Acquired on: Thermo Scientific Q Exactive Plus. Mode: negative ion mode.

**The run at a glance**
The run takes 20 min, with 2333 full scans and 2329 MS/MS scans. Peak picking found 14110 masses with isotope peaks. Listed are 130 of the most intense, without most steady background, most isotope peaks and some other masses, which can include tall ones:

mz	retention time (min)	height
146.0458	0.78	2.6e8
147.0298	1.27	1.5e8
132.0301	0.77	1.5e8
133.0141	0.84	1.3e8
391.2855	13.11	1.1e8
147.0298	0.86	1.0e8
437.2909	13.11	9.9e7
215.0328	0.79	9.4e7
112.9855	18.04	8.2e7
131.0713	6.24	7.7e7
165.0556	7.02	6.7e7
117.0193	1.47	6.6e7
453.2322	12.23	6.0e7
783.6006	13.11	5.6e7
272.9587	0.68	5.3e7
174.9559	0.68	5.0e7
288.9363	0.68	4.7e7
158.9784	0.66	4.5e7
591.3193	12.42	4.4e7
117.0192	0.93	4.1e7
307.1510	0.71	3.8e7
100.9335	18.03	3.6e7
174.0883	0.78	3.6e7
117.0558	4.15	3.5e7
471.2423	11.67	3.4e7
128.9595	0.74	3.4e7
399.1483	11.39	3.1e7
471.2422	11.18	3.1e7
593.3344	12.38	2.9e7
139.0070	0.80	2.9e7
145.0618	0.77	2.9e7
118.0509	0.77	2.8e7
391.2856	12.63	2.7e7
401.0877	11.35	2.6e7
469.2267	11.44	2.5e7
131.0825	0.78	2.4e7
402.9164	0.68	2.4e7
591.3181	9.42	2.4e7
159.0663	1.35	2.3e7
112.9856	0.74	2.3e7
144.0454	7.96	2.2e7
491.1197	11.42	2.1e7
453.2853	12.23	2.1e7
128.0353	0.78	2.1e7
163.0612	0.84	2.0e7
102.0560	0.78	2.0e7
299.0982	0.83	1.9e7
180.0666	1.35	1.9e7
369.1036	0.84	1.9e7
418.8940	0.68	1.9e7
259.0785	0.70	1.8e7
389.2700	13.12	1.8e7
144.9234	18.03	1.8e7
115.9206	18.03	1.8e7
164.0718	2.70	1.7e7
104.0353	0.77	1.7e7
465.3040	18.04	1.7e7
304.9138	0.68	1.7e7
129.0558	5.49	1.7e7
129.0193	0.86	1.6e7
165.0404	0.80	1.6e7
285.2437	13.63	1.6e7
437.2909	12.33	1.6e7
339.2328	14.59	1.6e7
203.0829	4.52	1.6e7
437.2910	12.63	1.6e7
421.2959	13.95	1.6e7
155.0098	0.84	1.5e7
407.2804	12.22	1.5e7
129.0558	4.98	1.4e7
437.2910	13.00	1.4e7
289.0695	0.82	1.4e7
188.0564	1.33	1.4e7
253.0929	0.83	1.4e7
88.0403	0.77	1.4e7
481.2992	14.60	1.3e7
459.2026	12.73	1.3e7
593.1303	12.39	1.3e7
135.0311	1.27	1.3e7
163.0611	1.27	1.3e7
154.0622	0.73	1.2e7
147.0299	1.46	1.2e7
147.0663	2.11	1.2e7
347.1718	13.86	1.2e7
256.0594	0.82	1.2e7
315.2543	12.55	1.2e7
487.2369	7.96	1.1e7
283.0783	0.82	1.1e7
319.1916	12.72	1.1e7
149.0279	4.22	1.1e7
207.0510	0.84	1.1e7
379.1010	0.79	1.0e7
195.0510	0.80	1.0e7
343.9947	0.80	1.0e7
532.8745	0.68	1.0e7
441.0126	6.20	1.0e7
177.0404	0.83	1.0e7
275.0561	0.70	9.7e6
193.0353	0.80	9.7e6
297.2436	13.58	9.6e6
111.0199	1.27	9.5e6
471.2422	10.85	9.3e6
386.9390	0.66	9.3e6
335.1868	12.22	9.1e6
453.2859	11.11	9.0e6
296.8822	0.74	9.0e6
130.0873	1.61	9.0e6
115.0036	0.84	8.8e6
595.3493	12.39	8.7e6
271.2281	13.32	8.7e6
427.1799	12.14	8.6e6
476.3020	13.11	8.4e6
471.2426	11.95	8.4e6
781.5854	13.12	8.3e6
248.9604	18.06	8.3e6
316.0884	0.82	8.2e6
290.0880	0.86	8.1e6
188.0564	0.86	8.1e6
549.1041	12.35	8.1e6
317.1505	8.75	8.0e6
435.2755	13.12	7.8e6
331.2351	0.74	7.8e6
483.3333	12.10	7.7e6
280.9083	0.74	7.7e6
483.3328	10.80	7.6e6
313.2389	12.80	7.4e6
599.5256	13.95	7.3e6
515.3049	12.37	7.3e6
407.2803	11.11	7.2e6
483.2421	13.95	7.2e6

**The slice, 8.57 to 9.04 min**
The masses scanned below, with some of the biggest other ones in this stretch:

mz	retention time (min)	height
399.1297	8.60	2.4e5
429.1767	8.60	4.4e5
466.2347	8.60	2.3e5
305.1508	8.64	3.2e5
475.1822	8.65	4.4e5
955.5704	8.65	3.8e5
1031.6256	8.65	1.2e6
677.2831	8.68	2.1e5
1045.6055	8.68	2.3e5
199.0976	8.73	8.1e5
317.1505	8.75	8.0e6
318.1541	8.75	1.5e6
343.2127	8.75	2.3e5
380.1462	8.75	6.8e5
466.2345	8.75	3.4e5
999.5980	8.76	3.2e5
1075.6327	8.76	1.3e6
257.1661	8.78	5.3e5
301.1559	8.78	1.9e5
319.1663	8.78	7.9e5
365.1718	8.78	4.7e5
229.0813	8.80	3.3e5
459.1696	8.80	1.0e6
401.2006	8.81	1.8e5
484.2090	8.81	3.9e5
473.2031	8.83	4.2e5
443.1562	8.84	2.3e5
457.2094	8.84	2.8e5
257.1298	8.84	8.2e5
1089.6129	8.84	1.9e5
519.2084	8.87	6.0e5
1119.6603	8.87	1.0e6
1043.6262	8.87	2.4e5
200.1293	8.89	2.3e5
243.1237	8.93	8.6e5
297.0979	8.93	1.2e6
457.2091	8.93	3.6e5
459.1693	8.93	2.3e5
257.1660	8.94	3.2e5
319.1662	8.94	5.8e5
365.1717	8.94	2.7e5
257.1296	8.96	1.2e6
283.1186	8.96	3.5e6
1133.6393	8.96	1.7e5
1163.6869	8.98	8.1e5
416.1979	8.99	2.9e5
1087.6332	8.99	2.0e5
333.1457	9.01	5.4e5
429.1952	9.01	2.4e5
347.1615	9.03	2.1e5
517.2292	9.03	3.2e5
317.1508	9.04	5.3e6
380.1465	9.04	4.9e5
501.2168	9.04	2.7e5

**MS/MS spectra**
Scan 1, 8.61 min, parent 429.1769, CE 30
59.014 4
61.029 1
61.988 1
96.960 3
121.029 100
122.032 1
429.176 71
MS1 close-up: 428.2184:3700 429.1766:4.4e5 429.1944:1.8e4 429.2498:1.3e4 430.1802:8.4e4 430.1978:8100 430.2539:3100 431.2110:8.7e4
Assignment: Ion C20H29O10-, likely [M-H]- of C20H30O10; structure open. Class: Benzene and substituted derivatives.
Structure candidates for C20H30O10 [M-H]-, most likely first:
0.15 O=C(O)c1ccc(C(=O)OCCOCCOCCOCCOCCOCCO)cc1 (in silico)
0.03 O=C(O)c1cccc(C(=O)OCCOCCOCCOCCOCCOCCO)c1 (in silico)
0.82 not listed
Peak formulas, by exact mass:
429.176 C20H29O10- precursor
121.029 C7H5O2-

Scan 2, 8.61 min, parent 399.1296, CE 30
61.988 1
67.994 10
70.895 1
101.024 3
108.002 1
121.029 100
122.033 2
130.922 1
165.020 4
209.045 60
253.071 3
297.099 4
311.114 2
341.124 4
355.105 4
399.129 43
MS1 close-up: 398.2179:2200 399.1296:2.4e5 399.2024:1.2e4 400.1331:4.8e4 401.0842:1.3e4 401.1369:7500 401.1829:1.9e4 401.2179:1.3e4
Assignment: Ion C18H23O10-, likely [M-H]- of C18H24O10; structure open. Class: Benzene and substituted derivatives.
Structure candidates for C18H24O10 [M-H]-, most likely first:
0.17 O=C(O)COCCOCCOCCOC(=O)c1ccc(C(=O)OCCO)cc1 (in silico)
0.83 not listed
Peak formulas, by exact mass:
399.129 C18H23O10- precursor
297.099 C14H17O7-
209.045 C10H9O5-
165.020 C8H5O4-
121.029 C7H5O2-

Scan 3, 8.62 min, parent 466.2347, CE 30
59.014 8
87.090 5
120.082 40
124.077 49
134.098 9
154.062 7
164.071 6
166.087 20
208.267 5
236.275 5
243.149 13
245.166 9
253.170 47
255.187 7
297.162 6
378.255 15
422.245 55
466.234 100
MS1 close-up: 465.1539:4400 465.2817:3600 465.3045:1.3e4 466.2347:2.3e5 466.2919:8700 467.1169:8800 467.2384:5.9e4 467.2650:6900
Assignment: Ion C26H32N3O5-, likely [M-H]- of C26H33N3O5; structure open.
Peak formulas, by exact mass:
466.234 C26H32N3O5- precursor
422.245 C25H32N3O3- (CO2 lost)
378.255 C24H32N3O- (C2O4 lost)
297.162 C18H21N2O2-
255.187 C17H23N2-
253.170 C17H21N2-
245.166 C15H21N2O-
243.149 C15H19N2O-
166.087 C9H12NO2-
164.071 C9H10NO2-
154.062 C6H8N3O2-
134.098 C9H12N-
124.077 C7H10NO-
120.082 C8H10N-
59.014 C2H3O2-

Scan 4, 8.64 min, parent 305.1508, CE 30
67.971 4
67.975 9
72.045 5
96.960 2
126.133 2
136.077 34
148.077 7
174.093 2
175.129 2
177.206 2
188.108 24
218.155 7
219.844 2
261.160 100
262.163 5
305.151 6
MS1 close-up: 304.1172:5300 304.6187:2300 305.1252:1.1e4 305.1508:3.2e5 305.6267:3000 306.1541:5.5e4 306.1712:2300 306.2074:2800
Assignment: Ion C16H21N2O4-, likely [M-H]- of C16H22N2O4; structure open.
Peak formulas, by exact mass:
305.151 C16H21N2O4- precursor
261.160 C15H21N2O2- (CO2 lost)
218.155 C14H20NO- (C2HNO3 lost)
188.108 C12H14NO-
148.077 C9H10NO-
136.077 C8H10NO-
72.045 C3H6NO-

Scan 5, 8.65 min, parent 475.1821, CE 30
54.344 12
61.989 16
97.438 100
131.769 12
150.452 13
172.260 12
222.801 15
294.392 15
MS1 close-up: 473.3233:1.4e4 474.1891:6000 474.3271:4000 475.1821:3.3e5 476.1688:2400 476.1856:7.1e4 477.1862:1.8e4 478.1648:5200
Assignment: Ion formula C21H31O12-; adduct and structure open. Another ion of the same compound would help confirm this. Some main peaks are unassigned, so the spectrum may be mixed.

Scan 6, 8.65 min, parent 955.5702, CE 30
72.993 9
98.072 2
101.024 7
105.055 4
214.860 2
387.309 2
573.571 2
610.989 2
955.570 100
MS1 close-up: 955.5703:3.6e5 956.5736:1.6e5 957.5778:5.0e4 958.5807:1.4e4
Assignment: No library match. No formula scored well.

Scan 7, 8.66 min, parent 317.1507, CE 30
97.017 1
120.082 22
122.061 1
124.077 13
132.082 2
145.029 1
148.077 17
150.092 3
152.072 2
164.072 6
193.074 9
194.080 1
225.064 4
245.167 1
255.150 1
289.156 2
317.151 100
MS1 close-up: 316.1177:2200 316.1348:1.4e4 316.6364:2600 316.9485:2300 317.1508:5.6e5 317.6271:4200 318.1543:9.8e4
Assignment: Ion C17H21N2O4-, likely [M-H]- of C17H22N2O4; structure open.
Peak formulas, by exact mass:
317.151 C17H21N2O4- precursor
289.156 C16H21N2O3- (CO lost)
255.150 C16H19N2O- (CH2O3 lost)
193.074 C10H11NO3-•
164.072 C9H10NO2-
152.072 C8H10NO2-
150.092 C9H12NO-
148.077 C9H10NO-
132.082 C9H10N-
124.077 C7H10NO-
122.061 C7H8NO-
120.082 C8H10N-

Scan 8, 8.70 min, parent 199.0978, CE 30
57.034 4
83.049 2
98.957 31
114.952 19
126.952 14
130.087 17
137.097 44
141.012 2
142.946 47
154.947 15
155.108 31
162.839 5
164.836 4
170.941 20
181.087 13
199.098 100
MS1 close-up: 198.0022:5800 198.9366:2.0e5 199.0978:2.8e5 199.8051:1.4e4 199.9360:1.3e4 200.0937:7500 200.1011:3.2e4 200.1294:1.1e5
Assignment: Ion C10H15O4-, likely [M-H]- of C10H16O4; structure open.

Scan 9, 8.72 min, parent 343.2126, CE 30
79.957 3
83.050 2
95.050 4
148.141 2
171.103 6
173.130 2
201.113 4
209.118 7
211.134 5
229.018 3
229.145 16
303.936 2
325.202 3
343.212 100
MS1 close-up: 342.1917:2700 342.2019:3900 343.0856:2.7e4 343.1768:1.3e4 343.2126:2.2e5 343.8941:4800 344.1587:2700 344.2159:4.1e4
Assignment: Ion C18H31O6-, likely [M-H]- of C18H32O6; structure open. Class: Fatty Acyls.
Peak formulas, by exact mass:
343.212 C18H31O6- precursor
325.202 C18H29O5- (H2O lost)
229.145 C12H21O4-
211.134 C12H19O3-
209.118 C12H17O3-
201.113 C10H17O4-
171.103 C9H15O3-
95.050 C6H7O-
83.050 C5H7O-

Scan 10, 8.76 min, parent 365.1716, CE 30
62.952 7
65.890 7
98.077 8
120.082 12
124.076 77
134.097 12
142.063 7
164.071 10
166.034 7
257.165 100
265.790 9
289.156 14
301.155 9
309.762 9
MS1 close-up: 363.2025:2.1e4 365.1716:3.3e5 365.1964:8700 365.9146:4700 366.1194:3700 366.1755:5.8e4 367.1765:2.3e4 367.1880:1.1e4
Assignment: Ion formula probably C18H25N2O6-.
Peak formulas, by exact mass:
301.155 C17H21N2O3- (CH2O2 + H2O lost)
289.156 C16H21N2O3- (C2H4O3 lost)
257.165 C16H21N2O-
164.071 C9H10NO2-
134.097 C9H12N-
124.076 C7H10NO-
120.082 C8H10N-

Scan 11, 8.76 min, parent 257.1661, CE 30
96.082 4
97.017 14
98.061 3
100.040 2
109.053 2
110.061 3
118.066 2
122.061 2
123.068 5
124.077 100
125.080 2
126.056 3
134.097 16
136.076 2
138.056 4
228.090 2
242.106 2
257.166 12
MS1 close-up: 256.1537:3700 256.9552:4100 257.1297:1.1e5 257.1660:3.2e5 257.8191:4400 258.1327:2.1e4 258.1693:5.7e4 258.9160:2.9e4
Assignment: Elutes with scan 10, whose fragments include this mass, so it may be a piece broken off in the ion source. Without that clue: Ion formula probably C16H21N2O-.
Peak formulas, by exact mass:
257.166 C16H21N2O- precursor
134.097 C9H12N-
124.077 C7H10NO-

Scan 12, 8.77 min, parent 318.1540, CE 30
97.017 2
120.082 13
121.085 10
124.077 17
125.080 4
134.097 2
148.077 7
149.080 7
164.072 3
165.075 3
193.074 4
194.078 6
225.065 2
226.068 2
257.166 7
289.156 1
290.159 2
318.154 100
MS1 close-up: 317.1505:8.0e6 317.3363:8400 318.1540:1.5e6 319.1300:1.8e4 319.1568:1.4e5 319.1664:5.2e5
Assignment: Ion formula probably C17H21N2O4-. What was isolated is the M+1 isotope of that ion.

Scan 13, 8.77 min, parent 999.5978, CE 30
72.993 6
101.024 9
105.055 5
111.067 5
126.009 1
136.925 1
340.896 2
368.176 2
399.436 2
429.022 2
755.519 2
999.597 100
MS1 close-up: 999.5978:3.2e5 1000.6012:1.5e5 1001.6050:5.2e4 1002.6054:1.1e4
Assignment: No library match. No formula scored well.

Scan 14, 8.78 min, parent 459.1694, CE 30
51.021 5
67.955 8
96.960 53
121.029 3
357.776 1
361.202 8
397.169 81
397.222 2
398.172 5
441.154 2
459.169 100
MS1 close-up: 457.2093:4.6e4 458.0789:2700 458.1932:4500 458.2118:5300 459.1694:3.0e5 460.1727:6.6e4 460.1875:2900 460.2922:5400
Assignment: Ion C21H31O9S-, likely [M-H]- of C21H32O9S; structure open.
Peak formulas, by exact mass:
459.169 C21H31O9S- precursor
397.169 C20H29O6S- (CH2O3 lost)
361.202 C21H29O5- (H2O4S lost)
96.960 HO4S-

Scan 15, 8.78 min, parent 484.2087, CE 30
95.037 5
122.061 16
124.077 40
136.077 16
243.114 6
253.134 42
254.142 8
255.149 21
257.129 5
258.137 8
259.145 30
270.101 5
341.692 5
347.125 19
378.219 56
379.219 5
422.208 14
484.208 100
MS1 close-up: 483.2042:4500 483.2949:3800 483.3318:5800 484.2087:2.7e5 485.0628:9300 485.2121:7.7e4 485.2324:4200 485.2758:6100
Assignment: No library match. Ranked ion formulas (unconfirmed): C25H30N3O7- 0.53. If right, neutral C25H31N3O7, [M-H]-. Assuming C25H30N3O7-: assigned product ions: 422.208 C24H28N3O4-, 378.219 C23H28N3O2-, 347.125 C17H19N2O6-, 259.145 C15H19N2O2-, 257.129 C15H17N2O2-, 255.149 C16H19N2O-, 253.134 C16H17N2O-, 243.114 C14H15N2O2-, 136.077 C8H10NO-, 124.077 C7H10NO-, 122.061 C7H8NO-.

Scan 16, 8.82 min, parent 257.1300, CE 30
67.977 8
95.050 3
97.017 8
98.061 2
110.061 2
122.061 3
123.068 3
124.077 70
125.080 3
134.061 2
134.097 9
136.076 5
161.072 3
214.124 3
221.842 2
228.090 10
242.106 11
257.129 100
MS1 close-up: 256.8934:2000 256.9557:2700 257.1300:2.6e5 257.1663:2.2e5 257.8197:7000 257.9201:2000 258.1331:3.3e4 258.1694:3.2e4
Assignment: Ion formula probably C15H17N2O2-. The spectrum may be mixed.
Peak formulas, by exact mass:
257.129 C15H17N2O2- precursor
242.106 C14H14N2O2-•
228.090 C13H12N2O2-•
136.076 C8H10NO-
134.097 C9H12N-
124.077 C7H10NO-
97.017 C4H3NO2-•
95.050 C6H7O-

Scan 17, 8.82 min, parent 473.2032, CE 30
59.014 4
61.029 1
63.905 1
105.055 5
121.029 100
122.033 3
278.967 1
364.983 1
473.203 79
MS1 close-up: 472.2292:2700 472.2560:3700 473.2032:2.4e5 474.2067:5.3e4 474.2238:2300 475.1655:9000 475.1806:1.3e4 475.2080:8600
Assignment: Ion formula probably C22H33O11-.
Peak formulas, by exact mass:
473.203 C22H33O11- precursor
121.029 C7H5O2-
105.055 C4H9O3-
59.014 C2H3O2-

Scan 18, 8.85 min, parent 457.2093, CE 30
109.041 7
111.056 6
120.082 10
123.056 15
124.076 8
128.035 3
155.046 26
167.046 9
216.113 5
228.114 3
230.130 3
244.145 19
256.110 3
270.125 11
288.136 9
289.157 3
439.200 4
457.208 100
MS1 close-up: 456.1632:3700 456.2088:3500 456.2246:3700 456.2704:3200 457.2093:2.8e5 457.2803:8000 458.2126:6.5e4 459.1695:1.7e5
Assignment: Best formula C23H30N4O6 as [M-H]-; not identified further.
Peak formulas, by exact mass:
457.208 C23H29N4O6- precursor
288.136 C15H18N3O3-
270.125 C15H16N3O2-
244.145 C14H18N3O-
230.130 C13H16N3O-
228.114 C13H14N3O-
216.113 C12H14N3O-
167.046 C7H7N2O3-
155.046 C6H7N2O3-
128.035 C5H6NO3-
124.076 C7H10NO-
123.056 C6H7N2O-
120.082 C8H10N-
111.056 C5H7N2O-
109.041 C5H5N2O-

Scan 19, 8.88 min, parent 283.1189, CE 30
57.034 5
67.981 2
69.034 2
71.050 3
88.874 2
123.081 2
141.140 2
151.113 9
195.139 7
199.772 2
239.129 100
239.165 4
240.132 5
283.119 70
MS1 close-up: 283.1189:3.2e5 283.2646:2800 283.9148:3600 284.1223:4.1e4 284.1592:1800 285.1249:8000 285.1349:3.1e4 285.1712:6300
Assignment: Ion C14H19O6-, likely [M-H]- of C14H20O6; structure open.
Structure candidates for C14H20O6 [M-H]-, most likely first:
0.19 Cc1c(CCCC(C)O)oc(CCC(=O)O)c1C(=O)O
0.05 CC1OC1C1(C(=O)O)CCCCC1(C(=O)O)C1OC1C
0.76 not listed
Peak formulas, by exact mass:
283.119 C14H19O6- precursor
239.129 C13H19O4- (CO2 lost)
195.139 C12H19O2- (C2O4 lost)
151.113 C10H15O-
57.034 C3H5O-

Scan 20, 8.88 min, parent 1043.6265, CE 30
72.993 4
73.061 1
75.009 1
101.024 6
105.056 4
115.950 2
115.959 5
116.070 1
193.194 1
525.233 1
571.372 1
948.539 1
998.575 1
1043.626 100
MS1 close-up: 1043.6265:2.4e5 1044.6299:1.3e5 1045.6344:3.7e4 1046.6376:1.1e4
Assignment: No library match. No formula scored well.

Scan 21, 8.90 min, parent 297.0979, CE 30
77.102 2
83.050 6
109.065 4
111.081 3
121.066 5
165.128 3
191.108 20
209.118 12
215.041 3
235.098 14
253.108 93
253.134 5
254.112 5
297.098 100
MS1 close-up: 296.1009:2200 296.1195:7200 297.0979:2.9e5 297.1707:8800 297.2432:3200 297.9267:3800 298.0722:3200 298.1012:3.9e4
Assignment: Ion C14H17O7-, likely [M-H]- of C14H18O7; structure open.
Peak formulas, by exact mass:
297.098 C14H17O7- precursor
253.108 C13H17O5- (CO2 lost)
235.098 C13H15O4- (CH2O3 lost)
209.118 C12H17O3- (C2O4 lost)
191.108 C12H15O2-
121.066 C8H9O-
109.065 C7H9O-
83.050 C5H7O-

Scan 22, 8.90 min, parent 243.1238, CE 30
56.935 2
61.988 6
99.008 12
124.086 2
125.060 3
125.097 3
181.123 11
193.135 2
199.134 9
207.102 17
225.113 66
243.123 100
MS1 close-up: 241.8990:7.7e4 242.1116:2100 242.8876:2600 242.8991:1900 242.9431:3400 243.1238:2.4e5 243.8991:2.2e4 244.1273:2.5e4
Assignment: Putatively 4-Oxododecanedioic acid (C12H20O5, [M-H]-): O=C(O)CCCCCCCC(=O)CCC(=O)O Shorthand FA 12:2;O3. Class: Keto acids and derivatives.
Peak formulas, by exact mass:
243.123 C12H19O5- precursor
225.113 C12H17O4- (H2O lost)
207.102 C12H15O3- (2 H2O lost)
199.134 C11H19O3- (CO2 lost)
181.123 C11H17O2- (CH2O3 lost)
125.097 C8H13O-
99.008 C4H3O3- (piece *C(=O)CCC(=O)O)

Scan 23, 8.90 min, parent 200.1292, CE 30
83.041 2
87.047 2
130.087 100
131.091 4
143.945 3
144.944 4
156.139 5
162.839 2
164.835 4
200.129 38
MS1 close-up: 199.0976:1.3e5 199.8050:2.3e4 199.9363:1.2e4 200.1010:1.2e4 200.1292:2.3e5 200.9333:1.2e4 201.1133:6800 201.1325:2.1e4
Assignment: Ion C10H18NO3-, likely [M-H]- of C10H19NO3; structure open. Class: Carboxylic acids and derivatives.
Structure candidates for C10H19NO3 [M-H]-, most likely first:
0.18 C4:0 N-Acyl Leucine, CCCC(=O)NC(CC(C)C)C(=O)O
0.03 N-butyryl-isoleucine, CCCC(=O)NC(C(=O)O)C(C)CC
0.79 not listed
Peak formulas, by exact mass:
200.129 C10H18NO3- precursor
156.139 C9H18NO- (CO2 lost)
130.087 C6H12NO2- (C4H6O lost)

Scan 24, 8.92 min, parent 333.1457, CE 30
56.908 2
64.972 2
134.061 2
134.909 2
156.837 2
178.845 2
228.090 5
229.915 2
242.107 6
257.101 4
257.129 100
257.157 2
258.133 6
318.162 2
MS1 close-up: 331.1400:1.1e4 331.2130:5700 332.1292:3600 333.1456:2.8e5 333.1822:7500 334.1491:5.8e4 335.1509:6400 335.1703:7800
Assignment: Ion formula probably C17H21N2O5-. Another ion of the same compound would help confirm this.
Peak formulas, by exact mass:
257.129 C15H17N2O2- (C2H4O3 lost)

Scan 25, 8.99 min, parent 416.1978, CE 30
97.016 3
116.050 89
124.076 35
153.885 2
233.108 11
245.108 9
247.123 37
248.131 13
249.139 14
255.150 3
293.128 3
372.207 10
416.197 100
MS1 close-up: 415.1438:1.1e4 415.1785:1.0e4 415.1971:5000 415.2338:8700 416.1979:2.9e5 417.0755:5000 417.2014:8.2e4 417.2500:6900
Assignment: Ion C25H26N3O3-, likely [M-H]- of C25H27N3O3; structure open.
Peak formulas, by exact mass:
416.197 C25H26N3O3- precursor
372.207 C24H26N3O- (CO2 lost)
249.139 C17H17N2-
248.131 C17H16N2-•
247.123 C17H15N2-
245.108 C17H13N2-
233.108 C16H13N2-
124.076 C7H10NO-
116.050 C8H6N-

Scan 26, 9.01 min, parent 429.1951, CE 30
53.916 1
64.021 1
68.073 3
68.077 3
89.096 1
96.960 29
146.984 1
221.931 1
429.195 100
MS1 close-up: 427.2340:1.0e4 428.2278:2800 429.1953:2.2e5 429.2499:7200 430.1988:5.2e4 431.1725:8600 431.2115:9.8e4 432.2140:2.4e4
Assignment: Ion formula probably C21H33O7S-.
Structure candidates for C21H34O7S [M-H]-, most likely first:
0.12 Ptilosteroid B, C=CC1C(O)CC2C3CCC4C(O)C(O)C(OS(=O)(=O)O)CC4(C)C3CCC12C
0.10 CC12CCC(OS(=O)(=O)O)CC1CCC1C2CCC2(C)C1CCC2(O)C(=O)CO
0.09 ptilosteroid C, C=CC1CC(O)C2C3CCC4C(O)C(O)C(OS(=O)(=O)O)CC4(C)C3CCC12C
0.69 not listed
Peak formulas, by exact mass:
429.195 C21H33O7S- precursor
96.960 HO4S-

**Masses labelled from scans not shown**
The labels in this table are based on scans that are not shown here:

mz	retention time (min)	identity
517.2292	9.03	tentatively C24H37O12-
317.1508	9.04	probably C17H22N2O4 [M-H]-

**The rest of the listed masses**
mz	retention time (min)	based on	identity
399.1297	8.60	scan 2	probably C18H24O10 [M-H]-
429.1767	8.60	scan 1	probably C20H30O10 [M-H]-
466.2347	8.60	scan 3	probably C26H33N3O5 [M-H]-
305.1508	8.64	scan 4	probably C16H22N2O4 [M-H]-
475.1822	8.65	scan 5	probably C21H31O12- (the spectrum may be mixed)
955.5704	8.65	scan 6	unknown
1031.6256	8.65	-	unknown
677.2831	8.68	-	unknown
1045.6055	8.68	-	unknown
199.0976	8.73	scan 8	probably C10H16O4 [M-H]-
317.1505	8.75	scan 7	probably C17H22N2O4 [M-H]-
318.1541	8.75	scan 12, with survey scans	probably an isotope peak of 317.1505
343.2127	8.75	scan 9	probably C18H32O6 [M-H]-
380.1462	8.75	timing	probably [M+NO3]- of the molecule that gives 317.1505 (C17H22N2O4)
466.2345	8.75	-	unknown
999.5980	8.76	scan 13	unknown
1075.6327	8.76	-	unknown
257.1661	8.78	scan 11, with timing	C16H21N2O-, probably an in-source fragment of the molecule that gives 365.1718 (tentatively C17H24N2O4)
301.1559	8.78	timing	probably [M-H-H2O]- of the molecule that gives 365.1718 (tentatively C17H24N2O4)
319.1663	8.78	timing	probably [M-H]- of the molecule that gives 365.1718 (tentatively C17H24N2O4)
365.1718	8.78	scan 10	tentatively C18H25N2O6-, which with 319.1663, 301.1559 and 257.1661 fits [M+HCOO]- of C17H24N2O4
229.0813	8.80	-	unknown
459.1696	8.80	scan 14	probably C21H32O9S [M-H]-
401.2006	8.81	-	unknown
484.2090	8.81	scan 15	unknown
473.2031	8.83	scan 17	tentatively C22H33O11-
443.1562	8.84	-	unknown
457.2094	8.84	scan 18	probably C23H30N4O6 [M-H]-
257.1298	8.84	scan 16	tentatively C15H17N2O2- (the spectrum may be mixed)
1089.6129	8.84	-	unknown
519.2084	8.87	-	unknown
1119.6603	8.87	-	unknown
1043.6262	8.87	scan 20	unknown
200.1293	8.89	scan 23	probably C10H19NO3 [M-H]-
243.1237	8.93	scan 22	putatively 4-Oxododecanedioic acid, C12H20O5 [M-H]-
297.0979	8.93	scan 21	probably C14H18O7 [M-H]-
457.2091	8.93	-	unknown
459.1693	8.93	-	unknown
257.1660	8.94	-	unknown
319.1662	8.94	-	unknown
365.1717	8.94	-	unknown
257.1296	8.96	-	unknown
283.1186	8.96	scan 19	probably C14H20O6 [M-H]-
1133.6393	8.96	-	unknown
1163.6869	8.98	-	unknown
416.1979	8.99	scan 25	probably C25H27N3O3 [M-H]-
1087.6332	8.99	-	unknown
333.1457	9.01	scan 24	tentatively C17H21N2O5-
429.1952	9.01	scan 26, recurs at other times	tentatively C21H33O7S- (perhaps background, or a peak's tail)
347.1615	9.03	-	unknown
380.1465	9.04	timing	probably [M+NO3]- of the molecule that gives 317.1508 (C17H22N2O4)
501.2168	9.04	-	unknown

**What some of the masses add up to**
- At 8.75 min, 2 masses probably come from one molecule, C17H22N2O4: 317.1505 [M-H]- and 380.1462 [M+NO3]-.
- At 8.78 min, 4 masses probably come from one molecule, C17H24N2O4: 365.1718 [M+HCOO]-, 319.1663 [M-H]-, 301.1559 [M-H-H2O]- and 257.1661 fragment.
- At 9.04 min, 2 masses probably come from one molecule, C17H22N2O4: 317.1508 [M-H]- and 380.1465 [M+NO3]-.